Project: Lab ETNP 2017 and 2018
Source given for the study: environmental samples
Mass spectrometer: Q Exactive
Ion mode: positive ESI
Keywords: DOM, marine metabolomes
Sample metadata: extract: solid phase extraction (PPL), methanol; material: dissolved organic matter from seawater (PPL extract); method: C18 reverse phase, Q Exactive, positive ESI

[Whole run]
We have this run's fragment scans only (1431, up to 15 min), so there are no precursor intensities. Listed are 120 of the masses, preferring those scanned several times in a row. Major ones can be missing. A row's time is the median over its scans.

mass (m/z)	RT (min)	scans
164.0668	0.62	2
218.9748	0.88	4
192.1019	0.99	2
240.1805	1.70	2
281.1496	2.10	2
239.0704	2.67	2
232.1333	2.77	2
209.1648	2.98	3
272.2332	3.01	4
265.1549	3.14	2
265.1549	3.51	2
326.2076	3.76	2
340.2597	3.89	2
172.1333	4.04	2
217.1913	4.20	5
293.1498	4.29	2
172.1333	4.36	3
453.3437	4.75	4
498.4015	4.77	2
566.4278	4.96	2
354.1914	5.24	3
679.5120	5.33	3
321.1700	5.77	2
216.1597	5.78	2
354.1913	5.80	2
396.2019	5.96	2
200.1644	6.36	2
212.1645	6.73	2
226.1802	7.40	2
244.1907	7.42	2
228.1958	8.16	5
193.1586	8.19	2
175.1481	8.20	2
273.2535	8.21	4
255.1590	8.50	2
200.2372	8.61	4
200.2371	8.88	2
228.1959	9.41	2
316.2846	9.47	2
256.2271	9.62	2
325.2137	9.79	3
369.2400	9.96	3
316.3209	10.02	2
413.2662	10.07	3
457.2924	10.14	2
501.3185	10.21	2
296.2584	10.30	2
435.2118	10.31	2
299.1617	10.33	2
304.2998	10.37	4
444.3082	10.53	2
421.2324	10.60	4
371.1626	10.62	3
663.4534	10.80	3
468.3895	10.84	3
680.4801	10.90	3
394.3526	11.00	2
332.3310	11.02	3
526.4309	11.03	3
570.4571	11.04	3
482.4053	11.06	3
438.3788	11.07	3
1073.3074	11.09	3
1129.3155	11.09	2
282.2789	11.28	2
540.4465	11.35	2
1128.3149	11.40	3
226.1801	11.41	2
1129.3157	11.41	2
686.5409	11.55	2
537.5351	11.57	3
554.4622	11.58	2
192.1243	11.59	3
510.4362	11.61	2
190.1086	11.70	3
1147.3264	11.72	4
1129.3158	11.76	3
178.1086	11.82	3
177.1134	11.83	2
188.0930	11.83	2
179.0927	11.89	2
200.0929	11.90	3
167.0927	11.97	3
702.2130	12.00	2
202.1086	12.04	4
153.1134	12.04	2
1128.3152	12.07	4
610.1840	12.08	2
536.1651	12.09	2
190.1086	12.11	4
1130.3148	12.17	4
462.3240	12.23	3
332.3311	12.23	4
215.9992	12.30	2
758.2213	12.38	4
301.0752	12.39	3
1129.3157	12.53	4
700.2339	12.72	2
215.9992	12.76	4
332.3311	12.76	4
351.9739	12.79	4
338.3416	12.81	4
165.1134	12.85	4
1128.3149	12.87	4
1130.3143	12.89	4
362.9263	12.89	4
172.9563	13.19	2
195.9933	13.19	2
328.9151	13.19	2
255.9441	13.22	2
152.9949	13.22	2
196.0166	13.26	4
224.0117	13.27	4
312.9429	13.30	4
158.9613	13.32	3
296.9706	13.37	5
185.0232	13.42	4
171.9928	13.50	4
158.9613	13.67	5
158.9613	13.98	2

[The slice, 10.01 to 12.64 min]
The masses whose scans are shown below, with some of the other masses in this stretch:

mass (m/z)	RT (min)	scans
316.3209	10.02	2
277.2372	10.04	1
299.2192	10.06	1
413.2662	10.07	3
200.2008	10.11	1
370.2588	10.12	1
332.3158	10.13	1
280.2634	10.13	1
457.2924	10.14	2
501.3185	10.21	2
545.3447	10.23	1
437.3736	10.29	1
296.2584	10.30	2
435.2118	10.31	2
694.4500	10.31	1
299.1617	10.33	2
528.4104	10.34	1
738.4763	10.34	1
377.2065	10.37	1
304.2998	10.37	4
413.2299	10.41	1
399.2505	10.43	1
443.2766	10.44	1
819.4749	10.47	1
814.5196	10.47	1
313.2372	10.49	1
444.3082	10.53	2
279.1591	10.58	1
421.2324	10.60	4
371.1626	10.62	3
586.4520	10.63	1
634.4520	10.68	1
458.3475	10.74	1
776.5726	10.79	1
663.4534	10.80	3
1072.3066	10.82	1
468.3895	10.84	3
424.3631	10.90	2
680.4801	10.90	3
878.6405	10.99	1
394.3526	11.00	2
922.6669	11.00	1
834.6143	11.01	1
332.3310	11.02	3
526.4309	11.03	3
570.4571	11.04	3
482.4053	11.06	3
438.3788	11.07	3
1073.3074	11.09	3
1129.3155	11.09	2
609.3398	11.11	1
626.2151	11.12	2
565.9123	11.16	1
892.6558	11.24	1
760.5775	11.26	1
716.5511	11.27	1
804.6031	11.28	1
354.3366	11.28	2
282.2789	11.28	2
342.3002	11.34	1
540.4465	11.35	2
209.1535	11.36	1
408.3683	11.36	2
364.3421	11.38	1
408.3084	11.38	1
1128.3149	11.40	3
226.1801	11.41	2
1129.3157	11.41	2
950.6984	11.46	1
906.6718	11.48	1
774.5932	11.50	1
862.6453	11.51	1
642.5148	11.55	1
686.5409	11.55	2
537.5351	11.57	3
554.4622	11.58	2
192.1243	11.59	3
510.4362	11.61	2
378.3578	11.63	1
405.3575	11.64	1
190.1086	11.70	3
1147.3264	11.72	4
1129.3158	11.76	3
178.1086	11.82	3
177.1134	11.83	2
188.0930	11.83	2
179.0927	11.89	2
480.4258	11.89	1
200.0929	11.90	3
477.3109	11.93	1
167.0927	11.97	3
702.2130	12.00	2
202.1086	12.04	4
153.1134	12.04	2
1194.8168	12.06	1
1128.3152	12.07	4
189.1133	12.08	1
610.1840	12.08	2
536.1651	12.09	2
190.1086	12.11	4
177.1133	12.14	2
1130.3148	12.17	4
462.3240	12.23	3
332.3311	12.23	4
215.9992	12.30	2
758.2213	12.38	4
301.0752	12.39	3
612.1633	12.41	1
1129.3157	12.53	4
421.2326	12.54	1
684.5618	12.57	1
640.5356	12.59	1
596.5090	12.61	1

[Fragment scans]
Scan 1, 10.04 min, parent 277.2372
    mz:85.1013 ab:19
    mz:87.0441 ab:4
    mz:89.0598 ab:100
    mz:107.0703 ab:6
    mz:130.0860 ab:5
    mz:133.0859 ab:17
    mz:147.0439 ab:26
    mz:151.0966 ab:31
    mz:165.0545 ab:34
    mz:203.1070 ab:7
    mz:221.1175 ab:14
[M+H]+ of C15H32O4; best candidate, uncertain: 2-[2-(2-nonoxyethoxy)ethoxy]ethanol, CCCCCCCCCOCCOCCOCCO. Estimated probability 0.62. Class: Organooxygen compounds.
Ranked candidates for C15H32O4 [M+H]+: 2-[2-(2-nonoxyethoxy)ethoxy]ethanol, CCCCCCCCCOCCOCCOCCO, p=0.62 | not listed, p=0.38

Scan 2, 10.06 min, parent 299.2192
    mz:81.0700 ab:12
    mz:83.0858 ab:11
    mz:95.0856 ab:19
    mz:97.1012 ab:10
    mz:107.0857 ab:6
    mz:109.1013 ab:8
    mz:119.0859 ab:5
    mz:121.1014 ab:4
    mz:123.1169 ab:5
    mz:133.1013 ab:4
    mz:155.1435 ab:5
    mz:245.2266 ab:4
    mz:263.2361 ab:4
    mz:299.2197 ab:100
Elutes with scan 1, and the two masses fit one molecule, C15H32O4, as [M+H]+ there and [M+Na]+ here. [M+Na]+ of C15H32O4; best candidate, uncertain: 2-[2-(2-nonoxyethoxy)ethoxy]ethanol, CCCCCCCCCOCCOCCOCCO. This ion alone may not settle the call. Estimated probability 0.58.

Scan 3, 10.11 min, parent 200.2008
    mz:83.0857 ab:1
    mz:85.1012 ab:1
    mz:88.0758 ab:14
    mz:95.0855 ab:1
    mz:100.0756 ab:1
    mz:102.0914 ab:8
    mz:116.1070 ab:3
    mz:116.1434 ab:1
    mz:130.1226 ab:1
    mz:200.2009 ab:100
Likely Dodecanamide, CCCCCCCCCCCC(N)=O or a close isomer (C12H25NO, [M+H]+). Estimated probability 0.82. Class: Fatty Acyls.

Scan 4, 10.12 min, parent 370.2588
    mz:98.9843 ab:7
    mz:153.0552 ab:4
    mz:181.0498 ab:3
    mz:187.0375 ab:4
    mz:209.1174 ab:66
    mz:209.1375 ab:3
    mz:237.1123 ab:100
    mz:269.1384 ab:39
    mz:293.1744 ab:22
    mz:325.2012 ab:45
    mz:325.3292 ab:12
Tentative composition C20H36NO5+. Estimated probability 0.60.

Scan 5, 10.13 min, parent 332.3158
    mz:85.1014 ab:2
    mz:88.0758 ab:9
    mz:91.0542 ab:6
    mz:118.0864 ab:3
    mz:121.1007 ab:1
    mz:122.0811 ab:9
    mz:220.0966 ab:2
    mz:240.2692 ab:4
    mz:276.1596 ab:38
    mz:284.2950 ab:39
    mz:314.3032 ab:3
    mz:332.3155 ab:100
Tentative composition C19H42NO3+. Estimated probability 0.84.

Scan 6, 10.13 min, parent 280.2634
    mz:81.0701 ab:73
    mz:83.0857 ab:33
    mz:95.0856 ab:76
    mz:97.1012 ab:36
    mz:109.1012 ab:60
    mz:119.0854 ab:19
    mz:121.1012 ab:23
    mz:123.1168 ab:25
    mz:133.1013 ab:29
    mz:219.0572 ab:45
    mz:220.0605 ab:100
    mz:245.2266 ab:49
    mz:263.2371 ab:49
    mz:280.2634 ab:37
Ion formula C18H34NO+; adduct and structure open. Estimated probability 0.99.

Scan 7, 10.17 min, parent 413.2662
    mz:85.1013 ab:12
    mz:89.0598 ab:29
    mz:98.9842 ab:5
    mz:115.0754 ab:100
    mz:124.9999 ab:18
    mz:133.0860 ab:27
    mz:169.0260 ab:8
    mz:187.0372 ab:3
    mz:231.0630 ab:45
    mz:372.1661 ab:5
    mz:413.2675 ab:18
Tentative composition C19H42O7P+. Estimated probability 0.53.
Ranked candidates for C19H41O7P [M+H]+: CCCCCCCCCCCCCOP(=O)(O)OCCOCCOCCO, p=0.14 | CC(C)CCCCCCCCCCOCCOCCOCCOP(=O)(O)O, p=0.06 | 2-[2-(2-tridecoxyethoxy)ethoxy]ethyl dihydrogen phosphate, CCCCCCCCCCCCCOCCOCCOCCOP(=O)(O)O, p=0.05 | (3-hexadecoxy-2-hydroperoxypropyl) dihydrogen phosphate, CCCCCCCCCCCCCCCCOCC(COP(=O)(O)O)OO, p=0.03 | not listed, p=0.72

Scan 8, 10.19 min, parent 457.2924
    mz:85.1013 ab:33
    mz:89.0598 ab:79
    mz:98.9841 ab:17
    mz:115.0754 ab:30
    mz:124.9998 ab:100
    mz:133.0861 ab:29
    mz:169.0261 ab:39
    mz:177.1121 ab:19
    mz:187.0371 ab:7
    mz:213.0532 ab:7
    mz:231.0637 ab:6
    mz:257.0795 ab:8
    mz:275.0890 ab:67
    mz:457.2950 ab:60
[M+H]+ of C21H45O8P; a weak lead is CCCCCCCCCCCCCOCCOCCOCCOCCOP(=O)(O)O or something close to it. Estimated probability 0.51. Class: Organic phosphoric acids and derivatives.
Ranked candidates for C21H45O8P [M+H]+: CCCCCCCCCCCCCOCCOCCOCCOCCOP(=O)(O)O, p=0.32 | CC(C)CCCCCCCCCCOCCOCCOCCOCCOP(=O)(O)O (in silico), p=0.03 | not listed, p=0.65

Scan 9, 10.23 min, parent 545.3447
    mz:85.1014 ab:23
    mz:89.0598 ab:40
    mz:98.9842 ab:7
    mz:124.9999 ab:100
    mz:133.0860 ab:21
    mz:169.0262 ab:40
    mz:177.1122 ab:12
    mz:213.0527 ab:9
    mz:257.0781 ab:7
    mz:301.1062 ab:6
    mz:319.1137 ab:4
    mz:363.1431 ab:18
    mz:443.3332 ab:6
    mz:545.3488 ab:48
[M+H]+ of C25H53O10P; a weak lead is CCCCCCCCCCCCCOCCOCCOCCOCCOCCOCCOP(=O)(O)O or something close to it. Estimated probability 0.50. Class: Organic phosphoric acids and derivatives.
Ranked candidates for C25H53O10P [M+H]+: CCCCCCCCCCCCCOCCOCCOCCOCCOCCOCCOP(=O)(O)O, p=0.18 | CC(C)CCCCCCCCCCOCCOCCOCCOCCOCCOCCOP(=O)(O)O, p=0.08 | not listed, p=0.74

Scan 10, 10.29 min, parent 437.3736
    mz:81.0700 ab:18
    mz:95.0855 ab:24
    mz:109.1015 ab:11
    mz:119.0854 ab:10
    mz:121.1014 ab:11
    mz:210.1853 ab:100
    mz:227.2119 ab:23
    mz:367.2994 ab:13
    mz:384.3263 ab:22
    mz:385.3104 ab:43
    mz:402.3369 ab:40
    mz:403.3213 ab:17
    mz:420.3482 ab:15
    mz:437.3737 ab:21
Ion formula C26H49N2O3+; adduct and structure open. Estimated probability 0.93.

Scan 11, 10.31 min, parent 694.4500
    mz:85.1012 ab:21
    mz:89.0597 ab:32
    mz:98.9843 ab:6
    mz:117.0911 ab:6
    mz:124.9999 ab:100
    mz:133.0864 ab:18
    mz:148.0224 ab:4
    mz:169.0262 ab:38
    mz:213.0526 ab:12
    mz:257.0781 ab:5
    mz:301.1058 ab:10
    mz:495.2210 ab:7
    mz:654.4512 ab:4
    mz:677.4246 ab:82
Ion C31H69NO13P+, likely [M+NH4]+ of C31H65O13P; structure open. Estimated probability 0.95. Class: Organic phosphoric acids and derivatives.

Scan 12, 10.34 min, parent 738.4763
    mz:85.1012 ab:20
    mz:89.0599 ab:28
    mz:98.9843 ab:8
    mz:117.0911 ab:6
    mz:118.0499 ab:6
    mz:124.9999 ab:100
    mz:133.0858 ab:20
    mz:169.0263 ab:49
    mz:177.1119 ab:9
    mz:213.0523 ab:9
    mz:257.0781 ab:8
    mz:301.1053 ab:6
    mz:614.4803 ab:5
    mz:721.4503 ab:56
Neutral losses: NH3 to 721.4503. Low-mass fragments fit 133.0858 C6H13O3+, 118.0499 C4H8NO3+, 117.0911 C6H13O2+, 89.0599 C4H9O2+, 85.1012 C6H13+. Often a marker: 133.0858 (polyethylene glycol unit), 89.0599 (polyethylene glycol unit); isomers are possible.

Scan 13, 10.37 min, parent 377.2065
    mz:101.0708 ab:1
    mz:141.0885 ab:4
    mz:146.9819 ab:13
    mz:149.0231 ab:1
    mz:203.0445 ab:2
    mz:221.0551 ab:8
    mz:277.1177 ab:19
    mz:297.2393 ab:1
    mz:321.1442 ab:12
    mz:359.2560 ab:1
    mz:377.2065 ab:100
Ion C16H35NaO6P+, likely [M+Na]+ of C16H35O6P; structure open. Estimated probability 0.99. Class: Organic phosphoric acids and derivatives.
Ranked candidates for C16H35O6P [M+Na]+: CCCCOCCOP(=O)(OCCCC)OCCOCCCC (in silico), p=0.22 | not listed, p=0.78

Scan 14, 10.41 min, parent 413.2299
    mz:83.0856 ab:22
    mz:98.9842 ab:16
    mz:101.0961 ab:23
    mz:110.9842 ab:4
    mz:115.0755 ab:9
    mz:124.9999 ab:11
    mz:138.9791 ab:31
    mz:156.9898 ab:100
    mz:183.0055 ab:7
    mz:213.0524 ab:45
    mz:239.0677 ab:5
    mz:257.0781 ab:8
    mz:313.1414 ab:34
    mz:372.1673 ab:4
Ion C18H38O8P+, likely [M+H]+ of C18H37O8P; structure open. Estimated probability 0.95.
Ranked candidates for C18H37O8P [M+H]+: CCCCOCCOP(=O)(OCCOCCCC)OCC(=O)OCCCC (in silico), p=0.17 | not listed, p=0.83

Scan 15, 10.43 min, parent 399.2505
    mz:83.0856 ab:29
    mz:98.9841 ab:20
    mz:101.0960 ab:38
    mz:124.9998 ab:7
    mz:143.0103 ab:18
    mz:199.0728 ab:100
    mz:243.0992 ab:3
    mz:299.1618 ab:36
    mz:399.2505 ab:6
Putatively Tri(butoxyethyl)phosphate (C18H39O7P, [M+H]+): CCCCOCCOP(=O)(OCCOCCCC)OCCOCCCC. Compound class: Organic acids and derivatives > Organic phosphoric acids and derivatives.

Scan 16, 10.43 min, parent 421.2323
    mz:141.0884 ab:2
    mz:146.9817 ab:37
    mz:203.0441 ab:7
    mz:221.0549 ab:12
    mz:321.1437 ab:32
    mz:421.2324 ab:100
Ion formula C18H39NaO7P+; adduct and structure open. Estimated probability 1.00. Class: Organic phosphoric acids and derivatives.

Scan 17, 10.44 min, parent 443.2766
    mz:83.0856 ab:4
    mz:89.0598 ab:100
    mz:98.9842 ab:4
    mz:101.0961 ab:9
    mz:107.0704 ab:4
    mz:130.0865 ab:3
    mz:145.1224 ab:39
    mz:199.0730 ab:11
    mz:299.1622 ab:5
Ion C20H44O8P+, likely [M+H]+ of C20H43O8P; structure open. Estimated probability 0.97. Class: Organic phosphoric acids and derivatives.
Ranked candidates for C20H43O8P [M+H]+: CCCCOCCOCCOP(=O)(OCCOCCCC)OCCOCCCC (in silico), p=0.09 | CCCCOCCOCCOP(=O)(OCCCC)OCCOCCOCCCC (in silico), p=0.08 | not listed, p=0.83

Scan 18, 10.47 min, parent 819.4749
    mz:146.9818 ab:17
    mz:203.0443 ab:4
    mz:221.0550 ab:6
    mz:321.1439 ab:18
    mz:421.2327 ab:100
Ion formula C36H78NaO14P2+; adduct and structure open. Estimated probability 0.99. Class: Organic phosphoric acids and derivatives.

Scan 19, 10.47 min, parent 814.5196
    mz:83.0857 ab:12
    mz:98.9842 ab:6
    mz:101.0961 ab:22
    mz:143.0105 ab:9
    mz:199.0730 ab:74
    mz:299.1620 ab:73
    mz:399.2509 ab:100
[2M+NH4]+ of C18H39O7P, probably Tri(butoxyethyl)phosphate, CCCCOCCOP(=O)(OCCOCCCC)OCCOCCCC. Estimated probability 0.83. Class: Organic phosphoric acids and derivatives. This ion alone may not settle the call.

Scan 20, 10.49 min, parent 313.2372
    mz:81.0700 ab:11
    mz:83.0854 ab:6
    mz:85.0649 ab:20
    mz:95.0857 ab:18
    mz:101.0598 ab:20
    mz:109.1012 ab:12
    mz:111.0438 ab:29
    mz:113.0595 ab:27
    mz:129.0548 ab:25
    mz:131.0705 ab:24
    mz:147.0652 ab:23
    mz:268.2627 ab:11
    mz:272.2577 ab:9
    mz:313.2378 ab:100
Ion formula C18H33O4+; adduct and structure open. Estimated probability 0.99.

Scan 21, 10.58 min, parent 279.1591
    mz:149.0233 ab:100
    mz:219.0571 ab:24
Ion C16H23O4+, likely [M+H]+ of C16H22O4; structure open. Estimated probability 0.94. Class: Benzene and substituted derivatives.

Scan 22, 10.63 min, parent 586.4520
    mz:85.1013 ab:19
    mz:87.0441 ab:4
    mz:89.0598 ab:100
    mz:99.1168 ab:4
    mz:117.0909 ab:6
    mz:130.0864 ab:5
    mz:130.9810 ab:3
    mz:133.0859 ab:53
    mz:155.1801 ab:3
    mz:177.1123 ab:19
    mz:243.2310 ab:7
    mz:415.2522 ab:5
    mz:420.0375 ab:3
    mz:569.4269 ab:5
Ion formula C29H64NO10+; adduct and structure open. Estimated probability 1.00. Class: Organooxygen compounds.

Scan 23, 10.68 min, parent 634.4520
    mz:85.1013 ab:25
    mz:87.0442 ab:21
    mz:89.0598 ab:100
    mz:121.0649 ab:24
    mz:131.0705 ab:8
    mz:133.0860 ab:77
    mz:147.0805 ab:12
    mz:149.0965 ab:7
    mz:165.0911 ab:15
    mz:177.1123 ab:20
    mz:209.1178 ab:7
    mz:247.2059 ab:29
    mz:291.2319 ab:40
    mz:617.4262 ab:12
Putatively Nonoxynol-9 (C33H60O10, [M+NH4]+): CCCCCCCCCc1ccc(OCCOCCOCCOCCOCCOCCOCCOCCOCCO)cc1. (Benzenoids > Phenol ethers)

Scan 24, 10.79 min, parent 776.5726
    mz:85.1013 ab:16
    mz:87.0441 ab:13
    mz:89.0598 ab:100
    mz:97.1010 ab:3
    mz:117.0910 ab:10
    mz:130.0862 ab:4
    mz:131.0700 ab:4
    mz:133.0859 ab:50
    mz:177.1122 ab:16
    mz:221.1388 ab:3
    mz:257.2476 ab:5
Ion C38H82NO14+, likely [M+NH4]+ of C38H78O14; structure open. Estimated probability 0.91. Class: Organooxygen compounds.

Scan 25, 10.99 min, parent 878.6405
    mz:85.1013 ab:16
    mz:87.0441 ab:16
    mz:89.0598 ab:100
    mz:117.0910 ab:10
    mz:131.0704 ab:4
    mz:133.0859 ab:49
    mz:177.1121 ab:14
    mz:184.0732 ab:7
[M+NH4]+ of C43H88O16; a weak lead is CCCCCCCCCCCCCOCCOCCOCCOCCOCCOCCOCCOCCOCCOCCOCCOCCOCCOCCOCCO or something close to it. Estimated probability 0.52. Class: Organooxygen compounds.
Ranked candidates for C43H88O16 [M+NH4]+: CCCCCCCCCCCCCOCCOCCOCCOCCOCCOCCOCCOCCOCCOCCOCCOCCOCCOCCOCCO, p=0.14 | not listed, p=0.86

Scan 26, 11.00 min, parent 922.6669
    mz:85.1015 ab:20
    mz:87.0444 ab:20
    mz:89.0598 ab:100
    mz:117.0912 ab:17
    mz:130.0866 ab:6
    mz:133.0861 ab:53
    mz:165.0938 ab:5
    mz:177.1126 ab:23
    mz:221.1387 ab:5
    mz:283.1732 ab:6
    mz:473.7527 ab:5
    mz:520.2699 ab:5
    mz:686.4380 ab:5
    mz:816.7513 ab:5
Ion C45H96NO17+, likely [M+NH4]+ of C45H92O17; structure open. Estimated probability 0.85. Class: Organooxygen compounds.
Ranked candidates for C45H92O17 [M+NH4]+: CCCCCCCCCCCCCOCCOCCOCCOCCOCCOCCOCCOCCOCCOCCOCCOCCOCCOCCOCCOCCO, p=0.41 | CC(C)CCCCCCCCCCOCCOCCOCCOCCOCCOCCOCCOCCOCCOCCOCCOCCOCCOCCOCCOCCO, p=0.03 | not listed, p=0.56

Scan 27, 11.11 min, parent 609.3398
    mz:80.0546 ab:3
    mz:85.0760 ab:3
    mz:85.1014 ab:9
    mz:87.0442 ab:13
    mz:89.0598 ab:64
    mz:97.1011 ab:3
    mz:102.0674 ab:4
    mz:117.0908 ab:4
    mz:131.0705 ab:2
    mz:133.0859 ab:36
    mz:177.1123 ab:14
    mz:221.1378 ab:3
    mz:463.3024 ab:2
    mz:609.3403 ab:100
[M+Na]+ of C34H50O8, probably Cc1cc(CCC(=O)OCCOCCOCCOC(=O)CCc2cc(C)c(O)c(C(C)(C)C)c2)cc(C(C)(C)C)c1O. Estimated probability 0.75. Class: Benzene and substituted derivatives. This ion alone may not settle the call.

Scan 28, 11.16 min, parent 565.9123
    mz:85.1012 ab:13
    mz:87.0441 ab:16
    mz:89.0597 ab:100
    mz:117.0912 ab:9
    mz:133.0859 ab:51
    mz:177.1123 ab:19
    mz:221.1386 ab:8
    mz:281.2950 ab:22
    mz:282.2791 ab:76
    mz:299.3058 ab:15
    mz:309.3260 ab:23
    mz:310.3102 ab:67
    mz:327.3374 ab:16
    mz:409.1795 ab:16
Low-mass fragments fit 133.0859 C6H13O3+, 117.0912 C6H13O2+, 89.0597 C4H9O2+, 87.0441 C4H7O2+, 85.1012 C6H13+. Often a marker: 133.0859 (polyethylene glycol unit), 89.0597 (polyethylene glycol unit); isomers are possible.

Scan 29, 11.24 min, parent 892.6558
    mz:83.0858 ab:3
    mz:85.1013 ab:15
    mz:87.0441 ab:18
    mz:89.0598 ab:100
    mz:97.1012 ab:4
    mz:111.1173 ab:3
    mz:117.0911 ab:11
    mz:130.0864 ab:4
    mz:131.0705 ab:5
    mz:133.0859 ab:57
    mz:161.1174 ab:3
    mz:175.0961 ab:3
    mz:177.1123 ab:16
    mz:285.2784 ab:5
[M+NH4]+ of C44H90O16; a weak lead is CCCCCCCCCCCCCCOCCOCCOCCOCCOCCOCCOCCOCCOCCOCCOCCOCCOCCOCCOCCO or something close to it. Estimated probability 0.52.
Ranked candidates for C44H90O16 [M+NH4]+: CCCCCCCCCCCCCCOCCOCCOCCOCCOCCOCCOCCOCCOCCOCCOCCOCCOCCOCCOCCO, p=0.33 | not listed, p=0.67

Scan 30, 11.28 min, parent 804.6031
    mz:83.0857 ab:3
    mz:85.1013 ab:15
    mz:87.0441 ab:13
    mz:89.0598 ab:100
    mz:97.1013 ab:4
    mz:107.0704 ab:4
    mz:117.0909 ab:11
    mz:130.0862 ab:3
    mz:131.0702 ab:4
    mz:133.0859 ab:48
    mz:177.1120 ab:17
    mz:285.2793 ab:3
Ion C40H86NO14+, likely [M+NH4]+ of C40H82O14; structure open. Estimated probability 0.93. Class: Organooxygen compounds.
Ranked candidates for C40H82O14 [M+NH4]+: CCCCCCCCCCCCCCOCCOCCOCCOCCOCCOCCOCCOCCOCCOCCOCCOCCOCCO, p=0.49 | not listed, p=0.51

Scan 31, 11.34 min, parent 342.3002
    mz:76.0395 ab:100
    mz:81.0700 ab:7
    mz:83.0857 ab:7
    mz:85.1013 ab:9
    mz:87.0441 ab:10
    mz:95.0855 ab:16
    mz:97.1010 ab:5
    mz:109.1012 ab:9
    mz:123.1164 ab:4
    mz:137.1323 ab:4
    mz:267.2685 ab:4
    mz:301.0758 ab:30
Level 3: C20H39NO3 | [M+H]+ | N-Stearoylglycine or isomer | CCCCCCCCCCCCCCCCCC(=O)NCC(=O)O Chain, branch and double-bond positions are not determined. (Organic acids and derivatives / Carboxylic acids and derivatives)

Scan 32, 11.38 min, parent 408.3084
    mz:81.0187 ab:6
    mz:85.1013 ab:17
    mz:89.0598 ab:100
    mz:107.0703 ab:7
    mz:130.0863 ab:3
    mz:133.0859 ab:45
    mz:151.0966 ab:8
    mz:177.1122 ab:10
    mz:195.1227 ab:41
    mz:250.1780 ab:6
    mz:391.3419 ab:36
Ion C22H43NNaO4+, likely [M+Na]+ of C22H43NO4; structure open. Estimated probability 0.75.

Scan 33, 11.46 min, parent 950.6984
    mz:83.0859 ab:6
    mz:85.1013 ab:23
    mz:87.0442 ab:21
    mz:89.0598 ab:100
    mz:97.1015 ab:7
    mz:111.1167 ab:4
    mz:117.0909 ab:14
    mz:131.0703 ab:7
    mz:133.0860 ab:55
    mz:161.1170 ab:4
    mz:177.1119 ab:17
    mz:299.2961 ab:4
Ion C47H100NO17+, likely [M+NH4]+ of C47H96O17; structure open. Estimated probability 0.96. Class: Organooxygen compounds.
Ranked candidates for C47H96O17 [M+NH4]+: CCCCCCCCCCCCCCCOCCOCCOCCOCCOCCOCCOCCOCCOCCOCCOCCOCCOCCOCCOCCOCCO, p=0.29 | not listed, p=0.71

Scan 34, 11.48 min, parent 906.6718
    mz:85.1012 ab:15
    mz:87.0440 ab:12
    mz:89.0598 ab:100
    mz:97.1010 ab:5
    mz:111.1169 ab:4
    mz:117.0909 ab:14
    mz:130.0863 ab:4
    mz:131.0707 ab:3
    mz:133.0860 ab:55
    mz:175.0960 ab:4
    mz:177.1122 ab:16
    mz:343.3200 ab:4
Ion C45H96NO16+, likely [M+NH4]+ of C45H92O16; structure open. Estimated probability 0.92.
Ranked candidates for C45H92O16 [M+NH4]+: CCCCCCCCCCCCCCCOCCOCCOCCOCCOCCOCCOCCOCCOCCOCCOCCOCCOCCOCCOCCO, p=0.22 | not listed, p=0.78

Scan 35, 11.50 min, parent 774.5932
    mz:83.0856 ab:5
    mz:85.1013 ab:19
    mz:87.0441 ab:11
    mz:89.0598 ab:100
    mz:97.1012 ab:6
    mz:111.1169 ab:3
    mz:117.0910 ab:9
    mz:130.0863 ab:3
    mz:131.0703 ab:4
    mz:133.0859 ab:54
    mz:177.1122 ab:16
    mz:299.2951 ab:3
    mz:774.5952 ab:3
Ion C39H84NO13+, likely [M+NH4]+ of C39H80O13; structure open. Estimated probability 0.99. Class: Organooxygen compounds.
Ranked candidates for C39H80O13 [M+NH4]+: CCCCCCCCCCCCCCCOCCOCCOCCOCCOCCOCCOCCOCCOCCOCCOCCOCCO, p=0.49 | not listed, p=0.51

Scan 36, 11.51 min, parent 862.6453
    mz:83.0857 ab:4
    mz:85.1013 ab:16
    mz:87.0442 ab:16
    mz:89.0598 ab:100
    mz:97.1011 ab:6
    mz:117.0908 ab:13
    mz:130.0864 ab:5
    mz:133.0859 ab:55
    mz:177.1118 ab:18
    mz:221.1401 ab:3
Ion C43H92NO15+, likely [M+NH4]+ of C43H88O15; structure open. Estimated probability 0.95. Class: Organooxygen compounds.

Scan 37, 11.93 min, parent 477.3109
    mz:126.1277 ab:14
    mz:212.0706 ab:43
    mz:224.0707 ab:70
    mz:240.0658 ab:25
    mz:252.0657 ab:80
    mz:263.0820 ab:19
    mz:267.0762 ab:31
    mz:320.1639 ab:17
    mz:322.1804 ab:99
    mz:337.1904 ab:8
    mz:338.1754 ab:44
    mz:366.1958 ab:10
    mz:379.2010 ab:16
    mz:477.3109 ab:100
Best formula C30H40N2O3 as [M+H]+; not identified further.

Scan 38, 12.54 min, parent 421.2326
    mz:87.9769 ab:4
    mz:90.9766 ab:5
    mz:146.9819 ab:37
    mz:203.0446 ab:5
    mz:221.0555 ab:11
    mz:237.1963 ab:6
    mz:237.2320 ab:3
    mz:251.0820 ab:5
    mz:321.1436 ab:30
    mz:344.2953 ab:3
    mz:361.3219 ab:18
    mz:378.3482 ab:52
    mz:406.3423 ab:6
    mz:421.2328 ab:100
Ion formula C18H39NaO7P+; adduct and structure open. Estimated probability 1.00. Class: Organic phosphoric acids and derivatives.

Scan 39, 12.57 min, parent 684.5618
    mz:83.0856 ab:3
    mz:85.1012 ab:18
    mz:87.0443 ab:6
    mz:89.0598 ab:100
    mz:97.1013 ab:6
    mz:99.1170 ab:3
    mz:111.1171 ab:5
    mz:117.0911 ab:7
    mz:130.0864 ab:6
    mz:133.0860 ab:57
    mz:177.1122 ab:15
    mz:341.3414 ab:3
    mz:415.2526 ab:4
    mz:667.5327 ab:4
Ion formula C36H78NO10+; adduct and structure open. Estimated probability 0.99. Class: Organooxygen compounds.

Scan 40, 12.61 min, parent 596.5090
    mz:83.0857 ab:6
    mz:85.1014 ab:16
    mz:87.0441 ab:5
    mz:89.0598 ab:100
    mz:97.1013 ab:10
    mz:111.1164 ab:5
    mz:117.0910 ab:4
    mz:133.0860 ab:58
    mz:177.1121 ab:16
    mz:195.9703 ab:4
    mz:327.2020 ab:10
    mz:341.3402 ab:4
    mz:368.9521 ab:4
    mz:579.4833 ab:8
Ion C32H70NO8+, likely [M+NH4]+ of C32H66O8; structure open. Estimated probability 0.95. Class: Organooxygen compounds.
Ranked candidates for C32H66O8 [M+NH4]+: CCCCCCCCCCCCCCCCCCOCCOCCOCCOCCOCCOCCOCCO, p=0.51 | not listed, p=0.49

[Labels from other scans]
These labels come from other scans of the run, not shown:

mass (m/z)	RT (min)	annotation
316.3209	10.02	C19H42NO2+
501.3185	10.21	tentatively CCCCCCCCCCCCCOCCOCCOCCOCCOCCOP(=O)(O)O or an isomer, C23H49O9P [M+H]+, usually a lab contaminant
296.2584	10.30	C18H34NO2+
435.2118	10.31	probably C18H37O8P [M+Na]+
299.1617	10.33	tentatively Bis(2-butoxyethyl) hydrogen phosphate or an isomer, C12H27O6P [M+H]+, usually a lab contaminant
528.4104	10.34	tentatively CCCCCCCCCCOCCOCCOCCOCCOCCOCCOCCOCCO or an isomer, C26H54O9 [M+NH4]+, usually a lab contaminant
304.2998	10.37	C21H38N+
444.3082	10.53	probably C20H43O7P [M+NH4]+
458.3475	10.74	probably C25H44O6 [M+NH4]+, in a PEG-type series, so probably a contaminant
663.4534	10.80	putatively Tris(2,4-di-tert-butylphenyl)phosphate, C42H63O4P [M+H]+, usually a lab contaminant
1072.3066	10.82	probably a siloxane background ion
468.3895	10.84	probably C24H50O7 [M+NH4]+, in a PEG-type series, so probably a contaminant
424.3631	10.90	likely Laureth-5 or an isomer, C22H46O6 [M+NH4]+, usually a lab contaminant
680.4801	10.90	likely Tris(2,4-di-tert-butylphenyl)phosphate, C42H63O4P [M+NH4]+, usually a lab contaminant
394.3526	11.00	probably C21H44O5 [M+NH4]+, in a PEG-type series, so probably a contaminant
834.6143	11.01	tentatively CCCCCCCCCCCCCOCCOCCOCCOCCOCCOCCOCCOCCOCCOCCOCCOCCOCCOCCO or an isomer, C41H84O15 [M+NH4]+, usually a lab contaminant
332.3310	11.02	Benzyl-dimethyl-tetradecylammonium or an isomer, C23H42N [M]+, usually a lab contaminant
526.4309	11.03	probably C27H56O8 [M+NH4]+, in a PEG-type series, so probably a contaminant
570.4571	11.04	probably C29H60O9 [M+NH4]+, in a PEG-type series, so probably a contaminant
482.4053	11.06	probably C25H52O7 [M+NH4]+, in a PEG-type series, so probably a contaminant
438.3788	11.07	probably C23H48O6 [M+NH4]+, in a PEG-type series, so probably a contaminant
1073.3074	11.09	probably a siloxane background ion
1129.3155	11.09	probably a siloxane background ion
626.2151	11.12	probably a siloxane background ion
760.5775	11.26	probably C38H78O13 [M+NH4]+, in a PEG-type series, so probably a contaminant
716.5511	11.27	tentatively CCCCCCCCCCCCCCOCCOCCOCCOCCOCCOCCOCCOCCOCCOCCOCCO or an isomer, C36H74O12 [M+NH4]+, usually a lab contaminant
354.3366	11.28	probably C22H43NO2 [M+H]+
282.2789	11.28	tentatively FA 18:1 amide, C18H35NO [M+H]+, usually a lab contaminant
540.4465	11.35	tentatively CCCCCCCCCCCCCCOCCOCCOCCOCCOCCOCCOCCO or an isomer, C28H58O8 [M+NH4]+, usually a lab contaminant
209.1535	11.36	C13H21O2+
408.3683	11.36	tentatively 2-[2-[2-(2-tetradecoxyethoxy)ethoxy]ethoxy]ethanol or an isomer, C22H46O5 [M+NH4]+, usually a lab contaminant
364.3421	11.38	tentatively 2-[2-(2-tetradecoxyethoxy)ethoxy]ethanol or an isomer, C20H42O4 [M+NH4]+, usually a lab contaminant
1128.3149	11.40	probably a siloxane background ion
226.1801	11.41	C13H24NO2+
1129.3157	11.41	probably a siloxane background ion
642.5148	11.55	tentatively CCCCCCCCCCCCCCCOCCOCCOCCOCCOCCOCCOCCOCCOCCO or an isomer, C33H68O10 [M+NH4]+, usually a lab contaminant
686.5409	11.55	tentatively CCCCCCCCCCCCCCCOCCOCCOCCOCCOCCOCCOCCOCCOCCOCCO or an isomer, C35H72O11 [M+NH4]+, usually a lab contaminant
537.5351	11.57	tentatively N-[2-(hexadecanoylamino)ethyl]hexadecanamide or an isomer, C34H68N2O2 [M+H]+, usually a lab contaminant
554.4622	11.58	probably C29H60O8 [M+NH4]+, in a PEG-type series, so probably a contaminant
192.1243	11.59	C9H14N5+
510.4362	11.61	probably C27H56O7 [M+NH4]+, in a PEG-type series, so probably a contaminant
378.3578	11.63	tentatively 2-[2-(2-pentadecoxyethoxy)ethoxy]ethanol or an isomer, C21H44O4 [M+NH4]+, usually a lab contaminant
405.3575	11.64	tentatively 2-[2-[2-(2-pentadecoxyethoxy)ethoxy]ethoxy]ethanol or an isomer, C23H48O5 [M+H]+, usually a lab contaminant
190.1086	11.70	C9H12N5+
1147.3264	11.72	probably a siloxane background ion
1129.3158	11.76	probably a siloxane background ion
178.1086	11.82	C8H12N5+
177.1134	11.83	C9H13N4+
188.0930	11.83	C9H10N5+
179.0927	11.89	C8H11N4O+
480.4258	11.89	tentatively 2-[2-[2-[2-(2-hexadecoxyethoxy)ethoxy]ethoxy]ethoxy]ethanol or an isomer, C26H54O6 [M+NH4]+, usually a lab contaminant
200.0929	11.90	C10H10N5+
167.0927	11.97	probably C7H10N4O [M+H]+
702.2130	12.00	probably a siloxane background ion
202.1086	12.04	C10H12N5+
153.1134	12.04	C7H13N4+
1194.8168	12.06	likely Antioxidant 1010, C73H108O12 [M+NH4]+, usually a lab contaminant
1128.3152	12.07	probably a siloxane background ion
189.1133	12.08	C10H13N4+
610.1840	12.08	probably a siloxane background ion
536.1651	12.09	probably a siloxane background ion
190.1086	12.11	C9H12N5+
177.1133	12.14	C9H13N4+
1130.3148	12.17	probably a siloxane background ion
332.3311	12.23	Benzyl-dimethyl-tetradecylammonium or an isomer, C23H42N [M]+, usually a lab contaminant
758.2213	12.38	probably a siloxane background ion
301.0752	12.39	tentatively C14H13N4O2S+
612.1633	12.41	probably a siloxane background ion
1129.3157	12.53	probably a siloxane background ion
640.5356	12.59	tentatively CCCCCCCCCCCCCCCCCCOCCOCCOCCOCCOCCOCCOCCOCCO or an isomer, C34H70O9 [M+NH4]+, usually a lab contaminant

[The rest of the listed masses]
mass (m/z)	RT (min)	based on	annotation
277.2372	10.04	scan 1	tentatively 2-[2-(2-nonoxyethoxy)ethoxy]ethanol, C15H32O4 [M+H]+, usually a lab contaminant
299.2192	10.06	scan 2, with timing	probably [M+Na]+ of the molecule that gives 277.2372 (tentatively 2-[2-(2-nonoxyethoxy)ethoxy]ethanol), usually a lab contaminant
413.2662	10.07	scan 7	tentatively C19H42O7P+, in a PEG-type series, so probably a contaminant
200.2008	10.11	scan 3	likely Dodecanamide or an isomer, C12H25NO [M+H]+, usually a lab contaminant
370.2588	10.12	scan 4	tentatively C20H36NO5+
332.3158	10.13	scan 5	tentatively C19H42NO3+
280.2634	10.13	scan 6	C18H34NO+
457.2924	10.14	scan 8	tentatively CCCCCCCCCCCCCOCCOCCOCCOCCOP(=O)(O)O or an isomer, C21H45O8P [M+H]+, usually a lab contaminant
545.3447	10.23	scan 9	tentatively CCCCCCCCCCCCCOCCOCCOCCOCCOCCOCCOP(=O)(O)O or an isomer, C25H53O10P [M+H]+, usually a lab contaminant
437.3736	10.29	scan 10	C26H49N2O3+
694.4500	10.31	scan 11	probably C31H65O13P [M+NH4]+
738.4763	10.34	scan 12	unassigned
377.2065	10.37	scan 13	probably C16H35O6P [M+Na]+
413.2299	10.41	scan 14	probably C18H37O8P [M+H]+
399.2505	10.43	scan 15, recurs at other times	putatively Tri(butoxyethyl)phosphate, C18H39O7P [M+H]+, usually a lab contaminant (perhaps background, or a peak's tail)
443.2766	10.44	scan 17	probably C20H43O8P [M+H]+
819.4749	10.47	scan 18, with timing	probably [2M+Na]+ of the molecule that gives 814.5196 (likely Tri(butoxyethyl)phosphate), usually a lab contaminant
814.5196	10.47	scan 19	likely Tri(butoxyethyl)phosphate, C18H39O7P [2M+NH4]+, usually a lab contaminant
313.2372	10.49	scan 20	C18H33O4+
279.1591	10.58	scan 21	probably C16H22O4 [M+H]+
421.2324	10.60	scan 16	C18H39NaO7P+
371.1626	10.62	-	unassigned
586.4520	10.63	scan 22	C29H64NO10+
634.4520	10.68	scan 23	putatively Nonoxynol-9, C33H60O10 [M+NH4]+, usually a lab contaminant
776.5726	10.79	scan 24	probably C38H78O14 [M+NH4]+, in a PEG-type series, so probably a contaminant
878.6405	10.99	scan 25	tentatively CCCCCCCCCCCCCOCCOCCOCCOCCOCCOCCOCCOCCOCCOCCOCCOCCOCCOCCOCCO or an isomer, C43H88O16 [M+NH4]+, usually a lab contaminant
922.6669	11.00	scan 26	probably C45H92O17 [M+NH4]+
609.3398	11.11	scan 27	likely Cc1cc(CCC(=O)OCCOCCOCCOC(=O)CCc2cc(C)c(O)c(C(C)(C)C)c2)cc(C(C)(C)C)c1O, C34H50O8 [M+Na]+, usually a lab contaminant
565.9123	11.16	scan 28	unassigned
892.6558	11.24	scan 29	tentatively CCCCCCCCCCCCCCOCCOCCOCCOCCOCCOCCOCCOCCOCCOCCOCCOCCOCCOCCOCCO or an isomer, C44H90O16 [M+NH4]+, usually a lab contaminant
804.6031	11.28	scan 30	probably C40H82O14 [M+NH4]+, in a PEG-type series, so probably a contaminant
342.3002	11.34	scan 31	tentatively N-Stearoylglycine or an isomer, C20H39NO3 [M+H]+
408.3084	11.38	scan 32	probably C22H43NO4 [M+Na]+
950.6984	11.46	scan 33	probably C47H96O17 [M+NH4]+, in a PEG-type series, so probably a contaminant
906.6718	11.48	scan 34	probably C45H92O16 [M+NH4]+, in a PEG-type series, so probably a contaminant
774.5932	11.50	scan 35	probably C39H80O13 [M+NH4]+, in a PEG-type series, so probably a contaminant
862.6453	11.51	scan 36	probably C43H88O15 [M+NH4]+, in a PEG-type series, so probably a contaminant
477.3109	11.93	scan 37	probably C30H40N2O3 [M+H]+
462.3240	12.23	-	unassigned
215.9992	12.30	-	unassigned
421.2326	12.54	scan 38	C18H39NaO7P+
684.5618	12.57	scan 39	C36H78NO10+
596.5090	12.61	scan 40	probably C32H66O8 [M+NH4]+

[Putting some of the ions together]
- At 10.04 min, 2 masses probably come from one molecule, tentatively 2-[2-(2-nonoxyethoxy)ethoxy]ethanol (C15H32O4), usually a lab contaminant: 277.2372 [M+H]+ and 299.2192 [M+Na]+.
- At 10.47 min, 2 masses probably come from one molecule, likely Tri(butoxyethyl)phosphate (C18H39O7P), usually a lab contaminant: 814.5196 [2M+NH4]+ and 819.4749 [2M+Na]+.